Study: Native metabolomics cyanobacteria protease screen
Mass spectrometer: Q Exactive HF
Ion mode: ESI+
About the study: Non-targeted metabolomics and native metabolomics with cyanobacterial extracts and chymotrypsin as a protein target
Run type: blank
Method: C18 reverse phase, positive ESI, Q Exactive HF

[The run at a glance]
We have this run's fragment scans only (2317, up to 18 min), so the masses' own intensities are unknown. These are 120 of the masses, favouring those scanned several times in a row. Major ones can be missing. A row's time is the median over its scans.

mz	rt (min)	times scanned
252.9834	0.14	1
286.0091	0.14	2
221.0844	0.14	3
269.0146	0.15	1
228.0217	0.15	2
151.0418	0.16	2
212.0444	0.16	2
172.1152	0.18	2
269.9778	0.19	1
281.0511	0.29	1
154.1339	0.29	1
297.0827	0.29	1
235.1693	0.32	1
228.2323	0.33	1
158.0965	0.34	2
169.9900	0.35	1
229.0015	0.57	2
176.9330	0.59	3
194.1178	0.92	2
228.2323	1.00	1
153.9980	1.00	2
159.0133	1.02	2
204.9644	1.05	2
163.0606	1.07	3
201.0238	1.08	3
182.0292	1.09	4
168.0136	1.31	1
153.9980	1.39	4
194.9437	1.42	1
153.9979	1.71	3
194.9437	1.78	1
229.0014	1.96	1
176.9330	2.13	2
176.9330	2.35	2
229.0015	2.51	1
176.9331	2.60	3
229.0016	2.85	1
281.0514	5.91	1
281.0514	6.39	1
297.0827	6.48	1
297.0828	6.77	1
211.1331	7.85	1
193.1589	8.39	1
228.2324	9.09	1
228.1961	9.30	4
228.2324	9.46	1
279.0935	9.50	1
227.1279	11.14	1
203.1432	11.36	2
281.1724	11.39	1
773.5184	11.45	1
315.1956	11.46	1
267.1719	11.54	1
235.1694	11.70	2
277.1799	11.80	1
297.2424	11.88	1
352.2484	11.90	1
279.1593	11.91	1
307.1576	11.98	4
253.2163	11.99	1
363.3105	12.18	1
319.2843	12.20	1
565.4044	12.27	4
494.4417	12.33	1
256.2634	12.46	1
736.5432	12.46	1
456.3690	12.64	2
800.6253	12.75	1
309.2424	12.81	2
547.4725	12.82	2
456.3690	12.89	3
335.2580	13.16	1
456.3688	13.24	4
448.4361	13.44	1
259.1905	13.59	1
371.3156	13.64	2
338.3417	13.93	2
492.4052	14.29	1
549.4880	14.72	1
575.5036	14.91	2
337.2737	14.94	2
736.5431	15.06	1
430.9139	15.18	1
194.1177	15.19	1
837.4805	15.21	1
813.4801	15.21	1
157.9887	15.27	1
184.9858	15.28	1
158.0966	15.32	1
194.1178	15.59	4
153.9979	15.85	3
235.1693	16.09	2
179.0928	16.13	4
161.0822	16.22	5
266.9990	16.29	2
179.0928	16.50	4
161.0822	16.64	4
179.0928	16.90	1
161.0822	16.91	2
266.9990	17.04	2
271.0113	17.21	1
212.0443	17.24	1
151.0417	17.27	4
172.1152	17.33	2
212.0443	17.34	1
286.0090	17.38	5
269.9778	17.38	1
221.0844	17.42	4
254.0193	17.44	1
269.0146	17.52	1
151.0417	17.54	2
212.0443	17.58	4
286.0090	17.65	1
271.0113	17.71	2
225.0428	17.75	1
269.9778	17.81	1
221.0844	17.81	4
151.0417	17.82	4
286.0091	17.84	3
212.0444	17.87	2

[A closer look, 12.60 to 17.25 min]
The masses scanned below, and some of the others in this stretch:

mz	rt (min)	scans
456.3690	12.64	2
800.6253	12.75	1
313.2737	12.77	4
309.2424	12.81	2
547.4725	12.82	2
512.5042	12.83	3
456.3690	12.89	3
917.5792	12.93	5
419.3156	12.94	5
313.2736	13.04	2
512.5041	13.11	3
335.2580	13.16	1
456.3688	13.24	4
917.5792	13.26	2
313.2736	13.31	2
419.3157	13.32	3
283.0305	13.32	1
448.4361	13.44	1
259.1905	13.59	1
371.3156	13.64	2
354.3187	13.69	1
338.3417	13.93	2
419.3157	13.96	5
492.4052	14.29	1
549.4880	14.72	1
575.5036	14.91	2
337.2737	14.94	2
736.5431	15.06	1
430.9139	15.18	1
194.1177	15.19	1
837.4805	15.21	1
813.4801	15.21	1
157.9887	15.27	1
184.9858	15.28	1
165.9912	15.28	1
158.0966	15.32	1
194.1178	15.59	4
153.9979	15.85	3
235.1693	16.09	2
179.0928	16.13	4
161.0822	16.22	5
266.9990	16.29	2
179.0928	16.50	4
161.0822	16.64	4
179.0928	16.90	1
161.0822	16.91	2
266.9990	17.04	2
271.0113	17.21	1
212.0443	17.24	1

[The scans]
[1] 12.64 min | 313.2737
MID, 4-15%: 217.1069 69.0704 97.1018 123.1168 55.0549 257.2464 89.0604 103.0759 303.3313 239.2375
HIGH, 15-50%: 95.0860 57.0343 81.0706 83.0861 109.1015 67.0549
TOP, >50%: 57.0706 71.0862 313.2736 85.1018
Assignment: Probably MG 16:0, C19H38O4, as [M+H-H2O]+.
Peaks: m/z 313.2736 precursor; m/z 239.2375 C16H31O+ (C3H6O2 lost); m/z 123.1168 C9H15+ (C10H22O3 lost); m/z 109.1015 C8H13+; m/z 103.0759 C5H11O2+; m/z 97.1018 C7H13+; m/z 95.0860 C7H11+; m/z 85.1018 C6H13+; m/z 83.0861 C6H11+; m/z 81.0706 C6H9+; m/z 71.0862 C5H11+; m/z 69.0704 C5H9+; m/z 67.0549 C5H7+; m/z 57.0706 C4H9+; m/z 57.0343 C3H5O+; m/z 55.0549 C4H7+

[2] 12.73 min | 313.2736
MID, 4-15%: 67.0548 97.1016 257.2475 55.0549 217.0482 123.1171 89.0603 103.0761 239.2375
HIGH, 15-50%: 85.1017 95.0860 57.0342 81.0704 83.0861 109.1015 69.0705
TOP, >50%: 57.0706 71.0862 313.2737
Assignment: Probably MG 16:0, C19H38O4, as [M+H-H2O]+.
Peaks: m/z 313.2737 precursor; m/z 257.2475 C16H33O2+ (C3H4O lost); m/z 239.2375 C16H31O+ (C3H6O2 lost); m/z 123.1171 C9H15+ (C10H22O3 lost); m/z 109.1015 C8H13+; m/z 103.0761 C5H11O2+; m/z 97.1016 C7H13+; m/z 95.0860 C7H11+; m/z 85.1017 C6H13+; m/z 83.0861 C6H11+; m/z 81.0704 C6H9+; m/z 71.0862 C5H11+; m/z 69.0705 C5H9+; m/z 67.0548 C5H7+; m/z 57.0706 C4H9+; m/z 57.0342 C3H5O+; m/z 55.0549 C4H7+

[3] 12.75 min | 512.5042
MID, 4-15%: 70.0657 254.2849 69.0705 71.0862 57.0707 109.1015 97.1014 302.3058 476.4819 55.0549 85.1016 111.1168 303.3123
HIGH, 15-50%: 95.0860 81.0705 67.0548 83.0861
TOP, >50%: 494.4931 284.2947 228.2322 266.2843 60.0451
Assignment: Tentatively the lipid Cer 32:0;O2 (C32H65NO3, [M+H]+).
Peaks: m/z 302.3058 C18H40NO2+; m/z 284.2947 C18H38NO+; m/z 266.2843 C18H36N+; m/z 254.2849 C17H36N+; m/z 228.2322 C14H30NO+; m/z 111.1168 C8H15+; m/z 109.1015 C8H13+; m/z 97.1014 C7H13+; m/z 95.0860 C7H11+; m/z 85.1016 C6H13+; m/z 83.0861 C6H11+; m/z 81.0705 C6H9+; m/z 71.0862 C5H11+; m/z 70.0657 C4H8N+; m/z 69.0705 C5H9+; m/z 67.0548 C5H7+; m/z 60.0451 C2H6NO+; m/z 57.0707 C4H9+; m/z 55.0549 C4H7+

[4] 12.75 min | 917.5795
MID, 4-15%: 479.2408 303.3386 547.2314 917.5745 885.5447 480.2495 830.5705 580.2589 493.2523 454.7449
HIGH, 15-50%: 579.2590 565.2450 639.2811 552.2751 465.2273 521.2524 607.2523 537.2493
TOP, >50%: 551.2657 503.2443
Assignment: Tentative composition C56H77N4O7+.
Ranked candidates for C56H76N4O7 [M+H]+: C=Cc1c(C)c2cc3nc(c4c5nc(cc6[nH]c(cc1[nH]2)c(C)c6CC)C(C)=C5C(=O)OC4(OC)C(=O)OC)C(CCC(=O)OCC=C(C)CCCC(C)CCCC(C)CCCC(C)C)C3C 27%; C=Cc1c2[nH]c(c1C)C=C1N=C(C(=C(O)C(=O)OC)C3=NC(=CC4=NC(=C2)C(C)=C4CC)C(C)=C3C(=O)OC)C(CCC(=O)OCC=C(C)CCCC(C)CCCC(C)CCCC(C)C)C1C 4%; none of these 69%
Peaks: m/z 917.5745 precursor; m/z 565.2450 C33H33N4O5+; m/z 552.2751 C35H38NO5+; m/z 551.2657 C33H35N4O4+; m/z 537.2493 C29H35N3O7+•; m/z 521.2524 C29H35N3O6+•; m/z 480.2495 C27H34N3O5+

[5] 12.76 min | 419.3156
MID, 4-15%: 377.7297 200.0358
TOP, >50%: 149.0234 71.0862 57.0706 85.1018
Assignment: Low-mass fragments fit 149.0234 C8H5O3+, 85.1018 C6H13+, 71.0862 C5H11+.

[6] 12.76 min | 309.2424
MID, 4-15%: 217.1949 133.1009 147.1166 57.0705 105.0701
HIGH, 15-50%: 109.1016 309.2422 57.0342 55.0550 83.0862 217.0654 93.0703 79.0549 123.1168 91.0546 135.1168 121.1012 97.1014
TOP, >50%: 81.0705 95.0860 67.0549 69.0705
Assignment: Tentatively the lipid MG 16:2 (C19H34O4, [M+H-H2O]+).
Peaks: m/z 309.2422 precursor; m/z 217.1949 C16H25+ (C3H8O3 lost); m/z 147.1166 C11H15+ (C8H18O3 lost); m/z 135.1168 C10H15+ (C9H18O3 lost); m/z 133.1009 C10H13+ (C9H20O3 lost); m/z 123.1168 C9H15+ (C10H18O3 lost); m/z 121.1012 C9H13+ (C10H20O3 lost); m/z 109.1016 C8H13+; m/z 105.0701 C8H9+; m/z 97.1014 C7H13+; m/z 95.0860 C7H11+; m/z 93.0703 C7H9+; m/z 91.0546 C7H7+; m/z 83.0862 C6H11+; m/z 81.0705 C6H9+; m/z 79.0549 C6H7+; m/z 69.0705 C5H9+; m/z 67.0549 C5H7+; m/z 57.0705 C4H9+; m/z 57.0342 C3H5O+; m/z 55.0550 C4H7+

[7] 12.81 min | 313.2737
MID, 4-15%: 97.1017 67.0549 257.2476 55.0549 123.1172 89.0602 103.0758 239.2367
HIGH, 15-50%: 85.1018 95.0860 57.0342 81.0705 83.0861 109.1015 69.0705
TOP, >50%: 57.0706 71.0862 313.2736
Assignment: Probably MG 16:0, C19H38O4, as [M+H-H2O]+.
Peaks: m/z 313.2736 precursor; m/z 257.2476 C16H33O2+ (C3H4O lost); m/z 239.2367 C16H31O+ (C3H6O2 lost); m/z 123.1172 C9H15+ (C10H22O3 lost); m/z 109.1015 C8H13+; m/z 103.0758 C5H11O2+; m/z 97.1017 C7H13+; m/z 95.0860 C7H11+; m/z 85.1018 C6H13+; m/z 83.0861 C6H11+; m/z 81.0705 C6H9+; m/z 71.0862 C5H11+; m/z 69.0705 C5H9+; m/z 67.0549 C5H7+; m/z 57.0706 C4H9+; m/z 57.0342 C3H5O+; m/z 55.0549 C4H7+

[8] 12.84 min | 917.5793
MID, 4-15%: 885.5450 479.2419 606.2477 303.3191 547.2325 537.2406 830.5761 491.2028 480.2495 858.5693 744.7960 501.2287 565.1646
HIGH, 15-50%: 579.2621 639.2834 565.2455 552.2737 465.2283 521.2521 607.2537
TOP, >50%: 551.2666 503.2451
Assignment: Tentative composition C56H77N4O7+.
Ranked candidates for C56H76N4O7 [M+H]+: C=Cc1c(C)c2cc3nc(c4c5nc(cc6[nH]c(cc1[nH]2)c(C)c6CC)C(C)=C5C(=O)OC4(OC)C(=O)OC)C(CCC(=O)OCC=C(C)CCCC(C)CCCC(C)CCCC(C)C)C3C 27%; C=Cc1c2[nH]c(c1C)C=C1N=C(C(=C(O)C(=O)OC)C3=NC(=CC4=NC(=C2)C(C)=C4CC)C(C)=C3C(=O)OC)C(CCC(=O)OCC=C(C)CCCC(C)CCCC(C)CCCC(C)C)C1C 4%; none of these 69%
Peaks: m/z 830.5761 C55H76NO5+ (CHN3O2 lost); m/z 639.2834 C36H39N4O7+; m/z 606.2477 C35H34N4O6+•; m/z 579.2621 C34H35N4O5+; m/z 565.2455 C33H33N4O5+; m/z 552.2737 C30H38N3O7+; m/z 551.2666 C33H35N4O4+; m/z 547.2325 C30H33N3O7+•; m/z 537.2406 C33H33N2O5+; m/z 491.2028 C36H27O2+; m/z 480.2495 C27H34N3O5+; m/z 479.2419 C27H33N3O5+•; m/z 465.2283 C28H33O6+

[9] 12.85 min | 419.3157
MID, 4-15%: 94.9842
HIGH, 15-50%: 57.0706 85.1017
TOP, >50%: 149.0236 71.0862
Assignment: Low-mass fragments fit 85.1017 C6H13+, 71.0862 C5H11+.

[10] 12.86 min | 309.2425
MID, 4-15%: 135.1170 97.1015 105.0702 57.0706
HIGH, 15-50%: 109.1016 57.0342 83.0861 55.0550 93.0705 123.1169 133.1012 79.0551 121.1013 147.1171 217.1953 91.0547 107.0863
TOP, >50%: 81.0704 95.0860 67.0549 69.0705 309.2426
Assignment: Tentatively the lipid MG 16:2 (C19H34O4, [M+H-H2O]+).
Peaks: m/z 309.2426 precursor; m/z 217.1953 C16H25+ (C3H8O3 lost); m/z 147.1171 C11H15+ (C8H18O3 lost); m/z 135.1170 C10H15+ (C9H18O3 lost); m/z 133.1012 C10H13+ (C9H20O3 lost); m/z 123.1169 C9H15+ (C10H18O3 lost); m/z 121.1013 C9H13+ (C10H20O3 lost); m/z 109.1016 C8H13+; m/z 107.0863 C8H11+; m/z 105.0702 C8H9+; m/z 97.1015 C7H13+; m/z 95.0860 C7H11+; m/z 93.0705 C7H9+; m/z 91.0547 C7H7+; m/z 83.0861 C6H11+; m/z 81.0704 C6H9+; m/z 79.0551 C6H7+; m/z 69.0705 C5H9+; m/z 67.0549 C5H7+; m/z 57.0706 C4H9+; m/z 57.0342 C3H5O+; m/z 55.0550 C4H7+

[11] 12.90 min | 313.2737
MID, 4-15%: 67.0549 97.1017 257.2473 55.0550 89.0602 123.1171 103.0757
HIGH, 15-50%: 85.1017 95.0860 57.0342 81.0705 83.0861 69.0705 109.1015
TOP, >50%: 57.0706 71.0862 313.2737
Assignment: Probably MG 16:0, C19H38O4, as [M+H-H2O]+.
Peaks: m/z 313.2737 precursor; m/z 123.1171 C9H15+ (C10H22O3 lost); m/z 109.1015 C8H13+; m/z 103.0757 C5H11O2+; m/z 97.1017 C7H13+; m/z 95.0860 C7H11+; m/z 85.1017 C6H13+; m/z 83.0861 C6H11+; m/z 81.0705 C6H9+; m/z 71.0862 C5H11+; m/z 69.0705 C5H9+; m/z 67.0549 C5H7+; m/z 57.0706 C4H9+; m/z 57.0342 C3H5O+; m/z 55.0550 C4H7+

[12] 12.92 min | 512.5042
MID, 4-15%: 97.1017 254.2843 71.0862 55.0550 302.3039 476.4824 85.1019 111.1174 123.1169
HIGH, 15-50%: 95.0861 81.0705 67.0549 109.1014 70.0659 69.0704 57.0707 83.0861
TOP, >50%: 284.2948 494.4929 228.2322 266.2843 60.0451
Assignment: Tentatively the lipid Cer 32:0;O2 (C32H65NO3, [M+H]+).
Peaks: m/z 284.2948 C18H38NO+; m/z 266.2843 C18H36N+; m/z 254.2843 C17H36N+; m/z 228.2322 C14H30NO+; m/z 123.1169 C9H15+; m/z 111.1174 C8H15+; m/z 109.1014 C8H13+; m/z 97.1017 C7H13+; m/z 95.0861 C7H11+; m/z 85.1019 C6H13+; m/z 83.0861 C6H11+; m/z 81.0705 C6H9+; m/z 71.0862 C5H11+; m/z 70.0659 C4H8N+; m/z 69.0704 C5H9+; m/z 67.0549 C5H7+; m/z 60.0451 C2H6NO+; m/z 57.0707 C4H9+; m/z 55.0550 C4H7+

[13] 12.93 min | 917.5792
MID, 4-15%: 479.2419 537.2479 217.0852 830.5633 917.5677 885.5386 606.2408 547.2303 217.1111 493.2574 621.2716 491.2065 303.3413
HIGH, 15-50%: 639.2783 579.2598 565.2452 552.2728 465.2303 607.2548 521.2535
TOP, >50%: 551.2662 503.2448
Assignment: Tentative composition C56H77N4O7+.
Ranked candidates for C56H76N4O7 [M+H]+: C=Cc1c(C)c2cc3nc(c4c5nc(cc6[nH]c(cc1[nH]2)c(C)c6CC)C(C)=C5C(=O)OC4(OC)C(=O)OC)C(CCC(=O)OCC=C(C)CCCC(C)CCCC(C)CCCC(C)C)C3C 27%; C=Cc1c2[nH]c(c1C)C=C1N=C(C(=C(O)C(=O)OC)C3=NC(=CC4=NC(=C2)C(C)=C4CC)C(C)=C3C(=O)OC)C(CCC(=O)OCC=C(C)CCCC(C)CCCC(C)CCCC(C)C)C1C 4%; none of these 69%
Peaks: m/z 830.5633 C54H74N2O5+•; m/z 621.2716 C36H37N4O6+; m/z 565.2452 C33H33N4O5+; m/z 552.2728 C30H38N3O7+; m/z 551.2662 C33H35N4O4+; m/z 537.2479 C29H35N3O7+•; m/z 479.2419 C27H33N3O5+•; m/z 465.2303 C29H29N4O2+; m/z 217.0852 C11H11N3O2+•

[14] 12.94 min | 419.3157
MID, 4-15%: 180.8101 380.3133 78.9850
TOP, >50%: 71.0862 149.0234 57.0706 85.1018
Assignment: Low-mass fragments fit 149.0234 C8H5O3+, 85.1018 C6H13+, 71.0862 C5H11+.

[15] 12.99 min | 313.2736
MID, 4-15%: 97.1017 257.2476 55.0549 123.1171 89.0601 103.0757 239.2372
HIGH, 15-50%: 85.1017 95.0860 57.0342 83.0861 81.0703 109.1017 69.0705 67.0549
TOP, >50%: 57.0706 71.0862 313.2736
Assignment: Probably MG 16:0, C19H38O4, as [M+H-H2O]+.
Peaks: m/z 313.2736 precursor; m/z 257.2476 C16H33O2+ (C3H4O lost); m/z 239.2372 C16H31O+ (C3H6O2 lost); m/z 123.1171 C9H15+ (C10H22O3 lost); m/z 109.1017 C8H13+; m/z 103.0757 C5H11O2+; m/z 97.1017 C7H13+; m/z 95.0860 C7H11+; m/z 85.1017 C6H13+; m/z 83.0861 C6H11+; m/z 81.0703 C6H9+; m/z 71.0862 C5H11+; m/z 69.0705 C5H9+; m/z 67.0549 C5H7+; m/z 57.0706 C4H9+; m/z 57.0342 C3H5O+; m/z 55.0549 C4H7+

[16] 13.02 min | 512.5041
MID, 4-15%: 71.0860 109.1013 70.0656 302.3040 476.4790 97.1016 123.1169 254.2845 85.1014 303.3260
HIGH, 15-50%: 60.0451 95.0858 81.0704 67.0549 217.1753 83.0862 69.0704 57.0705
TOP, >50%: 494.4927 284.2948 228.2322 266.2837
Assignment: Tentatively the lipid Cer 32:0;O2 (C32H65NO3, [M+H]+).
Peaks: m/z 284.2948 C18H38NO+; m/z 254.2845 C17H36N+; m/z 228.2322 C14H30NO+; m/z 123.1169 C9H15+; m/z 109.1013 C8H13+; m/z 97.1016 C7H13+; m/z 95.0858 C7H11+; m/z 85.1014 C6H13+; m/z 83.0862 C6H11+; m/z 81.0704 C6H9+; m/z 71.0860 C5H11+; m/z 70.0656 C4H8N+; m/z 69.0704 C5H9+; m/z 67.0549 C5H7+; m/z 60.0451 C2H6NO+; m/z 57.0705 C4H9+

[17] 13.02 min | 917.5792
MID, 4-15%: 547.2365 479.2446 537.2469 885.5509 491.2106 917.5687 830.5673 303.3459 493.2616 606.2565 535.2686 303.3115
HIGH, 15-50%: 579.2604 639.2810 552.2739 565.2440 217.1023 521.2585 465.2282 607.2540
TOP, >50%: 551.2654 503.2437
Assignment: Tentative composition C56H77N4O7+.
Ranked candidates for C56H76N4O7 [M+H]+: C=Cc1c(C)c2cc3nc(c4c5nc(cc6[nH]c(cc1[nH]2)c(C)c6CC)C(C)=C5C(=O)OC4(OC)C(=O)OC)C(CCC(=O)OCC=C(C)CCCC(C)CCCC(C)CCCC(C)C)C3C 27%; C=Cc1c2[nH]c(c1C)C=C1N=C(C(=C(O)C(=O)OC)C3=NC(=CC4=NC(=C2)C(C)=C4CC)C(C)=C3C(=O)OC)C(CCC(=O)OCC=C(C)CCCC(C)CCCC(C)CCCC(C)C)C1C 4%; none of these 69%
Peaks: m/z 579.2604 C34H35N4O5+; m/z 552.2739 C33H36N4O4+•; m/z 551.2654 C33H35N4O4+; m/z 547.2365 C33H31N4O4+; m/z 521.2585 C34H35NO4+•; m/z 503.2437 C31H35O6+; m/z 493.2616 C31H33N4O2+; m/z 465.2282 C28H33O6+; m/z 217.1023 C17H13+

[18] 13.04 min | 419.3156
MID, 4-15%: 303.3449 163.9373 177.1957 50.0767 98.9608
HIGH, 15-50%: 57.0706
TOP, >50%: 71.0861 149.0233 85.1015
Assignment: Low-mass fragments fit 85.1015 C6H13+, 71.0861 C5H11+.

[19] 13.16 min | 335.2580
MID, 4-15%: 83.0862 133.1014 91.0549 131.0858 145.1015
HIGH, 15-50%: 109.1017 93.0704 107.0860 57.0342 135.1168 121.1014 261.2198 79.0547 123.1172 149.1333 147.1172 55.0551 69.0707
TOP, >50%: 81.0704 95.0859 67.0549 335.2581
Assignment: Tentatively the lipid MG 18:3 (C21H36O4, [M+H-H2O]+).
Peaks: m/z 335.2581 precursor; m/z 149.1333 C11H17+ (C10H18O3 lost); m/z 147.1172 C11H15+ (C10H20O3 lost); m/z 145.1015 C11H13+ (C10H22O3 lost); m/z 135.1168 C10H15+; m/z 133.1014 C10H13+; m/z 131.0858 C10H11+; m/z 123.1172 C9H15+; m/z 121.1014 C9H13+; m/z 109.1017 C8H13+; m/z 107.0860 C8H11+; m/z 95.0859 C7H11+; m/z 93.0704 C7H9+; m/z 91.0549 C7H7+; m/z 83.0862 C6H11+; m/z 81.0704 C6H9+; m/z 79.0547 C6H7+; m/z 69.0707 C5H9+; m/z 67.0549 C5H7+; m/z 57.0342 C3H5O+; m/z 55.0551 C4H7+

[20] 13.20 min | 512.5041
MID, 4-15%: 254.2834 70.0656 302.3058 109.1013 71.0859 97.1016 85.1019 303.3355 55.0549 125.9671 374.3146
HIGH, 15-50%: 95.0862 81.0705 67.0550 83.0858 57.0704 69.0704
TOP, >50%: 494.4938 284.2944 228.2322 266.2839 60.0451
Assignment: Tentatively the lipid Cer 32:0;O2 (C32H65NO3, [M+H]+).
Peaks: m/z 494.4938 C32H64NO2+ (H2O lost); m/z 302.3058 C18H40NO2+; m/z 228.2322 C14H30NO+; m/z 109.1013 C8H13+; m/z 97.1016 C7H13+; m/z 95.0862 C7H11+; m/z 85.1019 C6H13+; m/z 83.0858 C6H11+; m/z 81.0705 C6H9+; m/z 71.0859 C5H11+; m/z 70.0656 C4H8N+; m/z 69.0704 C5H9+; m/z 67.0550 C5H7+; m/z 60.0451 C2H6NO+; m/z 57.0704 C4H9+; m/z 55.0549 C4H7+

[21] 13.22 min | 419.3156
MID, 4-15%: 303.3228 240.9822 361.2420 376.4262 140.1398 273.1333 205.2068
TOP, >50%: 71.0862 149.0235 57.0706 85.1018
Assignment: Low-mass fragments fit 149.0235 C8H5O3+, 85.1018 C6H13+, 71.0862 C5H11+.

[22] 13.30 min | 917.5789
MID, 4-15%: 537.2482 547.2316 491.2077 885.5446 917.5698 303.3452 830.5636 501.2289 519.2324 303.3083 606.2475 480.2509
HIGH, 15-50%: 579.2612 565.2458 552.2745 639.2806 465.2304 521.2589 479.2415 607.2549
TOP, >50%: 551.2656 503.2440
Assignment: Tentative composition C56H77N4O7+.
Ranked candidates for C56H76N4O7 [M+H]+: C=Cc1c(C)c2cc3nc(c4c5nc(cc6[nH]c(cc1[nH]2)c(C)c6CC)C(C)=C5C(=O)OC4(OC)C(=O)OC)C(CCC(=O)OCC=C(C)CCCC(C)CCCC(C)CCCC(C)C)C3C 27%; C=Cc1c2[nH]c(c1C)C=C1N=C(C(=C(O)C(=O)OC)C3=NC(=CC4=NC(=C2)C(C)=C4CC)C(C)=C3C(=O)OC)C(CCC(=O)OCC=C(C)CCCC(C)CCCC(C)CCCC(C)C)C1C 4%; none of these 69%
Peaks: m/z 579.2612 C34H35N4O5+; m/z 565.2458 C33H33N4O5+; m/z 552.2745 C33H36N4O4+•; m/z 551.2656 C33H35N4O4+; m/z 547.2316 C30H33N3O7+•; m/z 537.2482 C29H35N3O7+•; m/z 521.2589 C34H35NO4+•; m/z 503.2440 C31H35O6+; m/z 491.2077 C29H31O7+; m/z 480.2509 C27H34N3O5+; m/z 465.2304 C29H29N4O2+

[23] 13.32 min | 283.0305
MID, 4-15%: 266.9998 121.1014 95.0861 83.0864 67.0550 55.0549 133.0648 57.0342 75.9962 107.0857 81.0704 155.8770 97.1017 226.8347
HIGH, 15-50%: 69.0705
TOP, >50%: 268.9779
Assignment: Reads as inorganic or metal-containing ion. A better scan would help confirm this.

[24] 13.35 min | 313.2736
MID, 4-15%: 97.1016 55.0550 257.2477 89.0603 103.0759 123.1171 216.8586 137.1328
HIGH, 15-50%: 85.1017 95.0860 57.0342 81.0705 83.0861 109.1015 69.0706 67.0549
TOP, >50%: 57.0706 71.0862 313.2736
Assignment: Probably MG 16:0, C19H38O4, as [M+H-H2O]+.
Peaks: m/z 313.2736 precursor; m/z 257.2477 C16H33O2+ (C3H4O lost); m/z 137.1328 C10H17+ (C9H20O3 lost); m/z 123.1171 C9H15+ (C10H22O3 lost); m/z 109.1015 C8H13+; m/z 103.0759 C5H11O2+; m/z 97.1016 C7H13+; m/z 95.0860 C7H11+; m/z 85.1017 C6H13+; m/z 83.0861 C6H11+; m/z 81.0705 C6H9+; m/z 71.0862 C5H11+; m/z 69.0706 C5H9+; m/z 67.0549 C5H7+; m/z 57.0706 C4H9+; m/z 57.0342 C3H5O+; m/z 55.0550 C4H7+

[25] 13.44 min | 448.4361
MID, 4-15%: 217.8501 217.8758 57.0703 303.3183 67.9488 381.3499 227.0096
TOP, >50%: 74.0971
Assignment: Low-mass fragments fit 74.0971 C4H12N+, 57.0703 C4H9+.

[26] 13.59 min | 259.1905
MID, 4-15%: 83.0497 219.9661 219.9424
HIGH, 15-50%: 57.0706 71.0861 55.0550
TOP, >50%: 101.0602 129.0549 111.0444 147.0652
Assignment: [M+H]+ of C14H26O4; probably Mono(2-ethylhexyl) adipate, CCCCC(CC)COC(=O)CCCCC(=O)O or a near isomer.
Ranked candidates for C14H26O4 [M+H]+: Mono(2-ethylhexyl) adipate, CCCCC(CC)COC(=O)CCCCC(=O)O 40%; Diisobutyl adipate, CC(C)COC(=O)CCCCC(=O)OCC(C)C 4%; none of these 56%
Peaks: m/z 147.0652 C6H11O4+ (C8H16 lost); m/z 129.0549 C6H9O3+ (C8H18O lost); m/z 111.0444 C6H7O2+; m/z 101.0602 C5H9O2+ (C9H18O2 lost); m/z 83.0497 C5H7O+ (C9H20O3 lost); m/z 71.0861 C5H11+ (C9H16O4 lost); m/z 57.0706 C4H9+; m/z 55.0550 C4H7+

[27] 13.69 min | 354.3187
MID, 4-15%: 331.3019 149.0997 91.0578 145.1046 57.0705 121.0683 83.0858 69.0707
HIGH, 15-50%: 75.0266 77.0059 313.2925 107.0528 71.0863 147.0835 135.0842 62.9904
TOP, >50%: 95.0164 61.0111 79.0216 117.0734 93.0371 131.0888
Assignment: Low-mass fragments fit 83.0858 C6H11+.

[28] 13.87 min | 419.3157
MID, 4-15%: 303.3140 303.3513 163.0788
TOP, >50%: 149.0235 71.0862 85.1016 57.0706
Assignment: Tentative formulas, best first: C26H43O4+ 0.78. Top candidate: [M+H]+ of C26H42O4. If C26H43O4+: peaks explained: 149.0235 C8H5O3+, 85.1016 C6H13+, 71.0862 C5H11+, 57.0706 C4H9+.

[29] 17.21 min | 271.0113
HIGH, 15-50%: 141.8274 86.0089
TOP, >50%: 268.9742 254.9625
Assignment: Reads as inorganic or metal-containing ion.

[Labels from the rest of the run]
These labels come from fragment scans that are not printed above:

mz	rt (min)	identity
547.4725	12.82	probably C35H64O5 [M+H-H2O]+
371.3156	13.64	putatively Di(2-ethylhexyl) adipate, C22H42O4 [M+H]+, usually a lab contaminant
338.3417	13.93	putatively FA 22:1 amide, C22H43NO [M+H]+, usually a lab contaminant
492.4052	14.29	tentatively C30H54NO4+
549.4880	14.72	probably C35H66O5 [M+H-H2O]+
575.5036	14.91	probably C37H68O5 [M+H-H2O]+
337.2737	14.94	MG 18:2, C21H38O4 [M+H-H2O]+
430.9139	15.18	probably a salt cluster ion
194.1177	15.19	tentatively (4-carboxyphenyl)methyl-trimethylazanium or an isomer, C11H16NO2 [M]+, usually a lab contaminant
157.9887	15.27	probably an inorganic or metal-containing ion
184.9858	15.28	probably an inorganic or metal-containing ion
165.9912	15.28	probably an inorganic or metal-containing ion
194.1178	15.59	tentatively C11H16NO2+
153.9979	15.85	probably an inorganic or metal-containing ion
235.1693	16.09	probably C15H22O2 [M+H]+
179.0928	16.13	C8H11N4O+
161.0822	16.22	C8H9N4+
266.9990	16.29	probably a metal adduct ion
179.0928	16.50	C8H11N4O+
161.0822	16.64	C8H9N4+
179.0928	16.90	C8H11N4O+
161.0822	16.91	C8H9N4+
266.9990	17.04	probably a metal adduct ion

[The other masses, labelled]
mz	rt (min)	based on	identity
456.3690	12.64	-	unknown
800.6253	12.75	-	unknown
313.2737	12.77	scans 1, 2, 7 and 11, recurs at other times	likely MG 16:0, C19H38O4 [M+H-H2O]+ (perhaps background, or a peak's tail)
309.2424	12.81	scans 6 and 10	tentatively MG 16:2, C19H34O4 [M+H-H2O]+
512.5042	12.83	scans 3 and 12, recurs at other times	tentatively Cer 32:0;O2, C32H65NO3 [M+H]+ (perhaps background, or a peak's tail)
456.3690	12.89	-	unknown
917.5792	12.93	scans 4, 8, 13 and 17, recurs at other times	tentatively C56H77N4O7+ (perhaps background, or a peak's tail)
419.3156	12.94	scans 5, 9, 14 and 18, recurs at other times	unknown (perhaps background, or a peak's tail)
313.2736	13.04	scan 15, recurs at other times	likely MG 16:0, C19H38O4 [M+H-H2O]+ (perhaps background, or a peak's tail)
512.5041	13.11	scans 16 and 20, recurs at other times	tentatively Cer 32:0;O2, C32H65NO3 [M+H]+ (perhaps background, or a peak's tail)
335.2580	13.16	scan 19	tentatively MG 18:3, C21H36O4 [M+H-H2O]+
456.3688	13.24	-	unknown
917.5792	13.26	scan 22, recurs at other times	tentatively C56H77N4O7+ (perhaps background, or a peak's tail)
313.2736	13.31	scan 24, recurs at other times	likely MG 16:0, C19H38O4 [M+H-H2O]+ (perhaps background, or a peak's tail)
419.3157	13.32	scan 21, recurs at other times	unknown (perhaps background, or a peak's tail)
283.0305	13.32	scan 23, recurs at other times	probably an inorganic or metal-containing ion (perhaps background, or a peak's tail)
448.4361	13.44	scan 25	unknown
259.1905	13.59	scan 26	likely Mono(2-ethylhexyl) adipate or an isomer, C14H26O4 [M+H]+, usually a lab contaminant
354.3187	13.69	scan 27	unknown
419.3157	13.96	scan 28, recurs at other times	unknown (perhaps background, or a peak's tail)
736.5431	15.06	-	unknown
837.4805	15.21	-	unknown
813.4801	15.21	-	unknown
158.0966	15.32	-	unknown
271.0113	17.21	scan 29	probably an inorganic or metal-containing ion
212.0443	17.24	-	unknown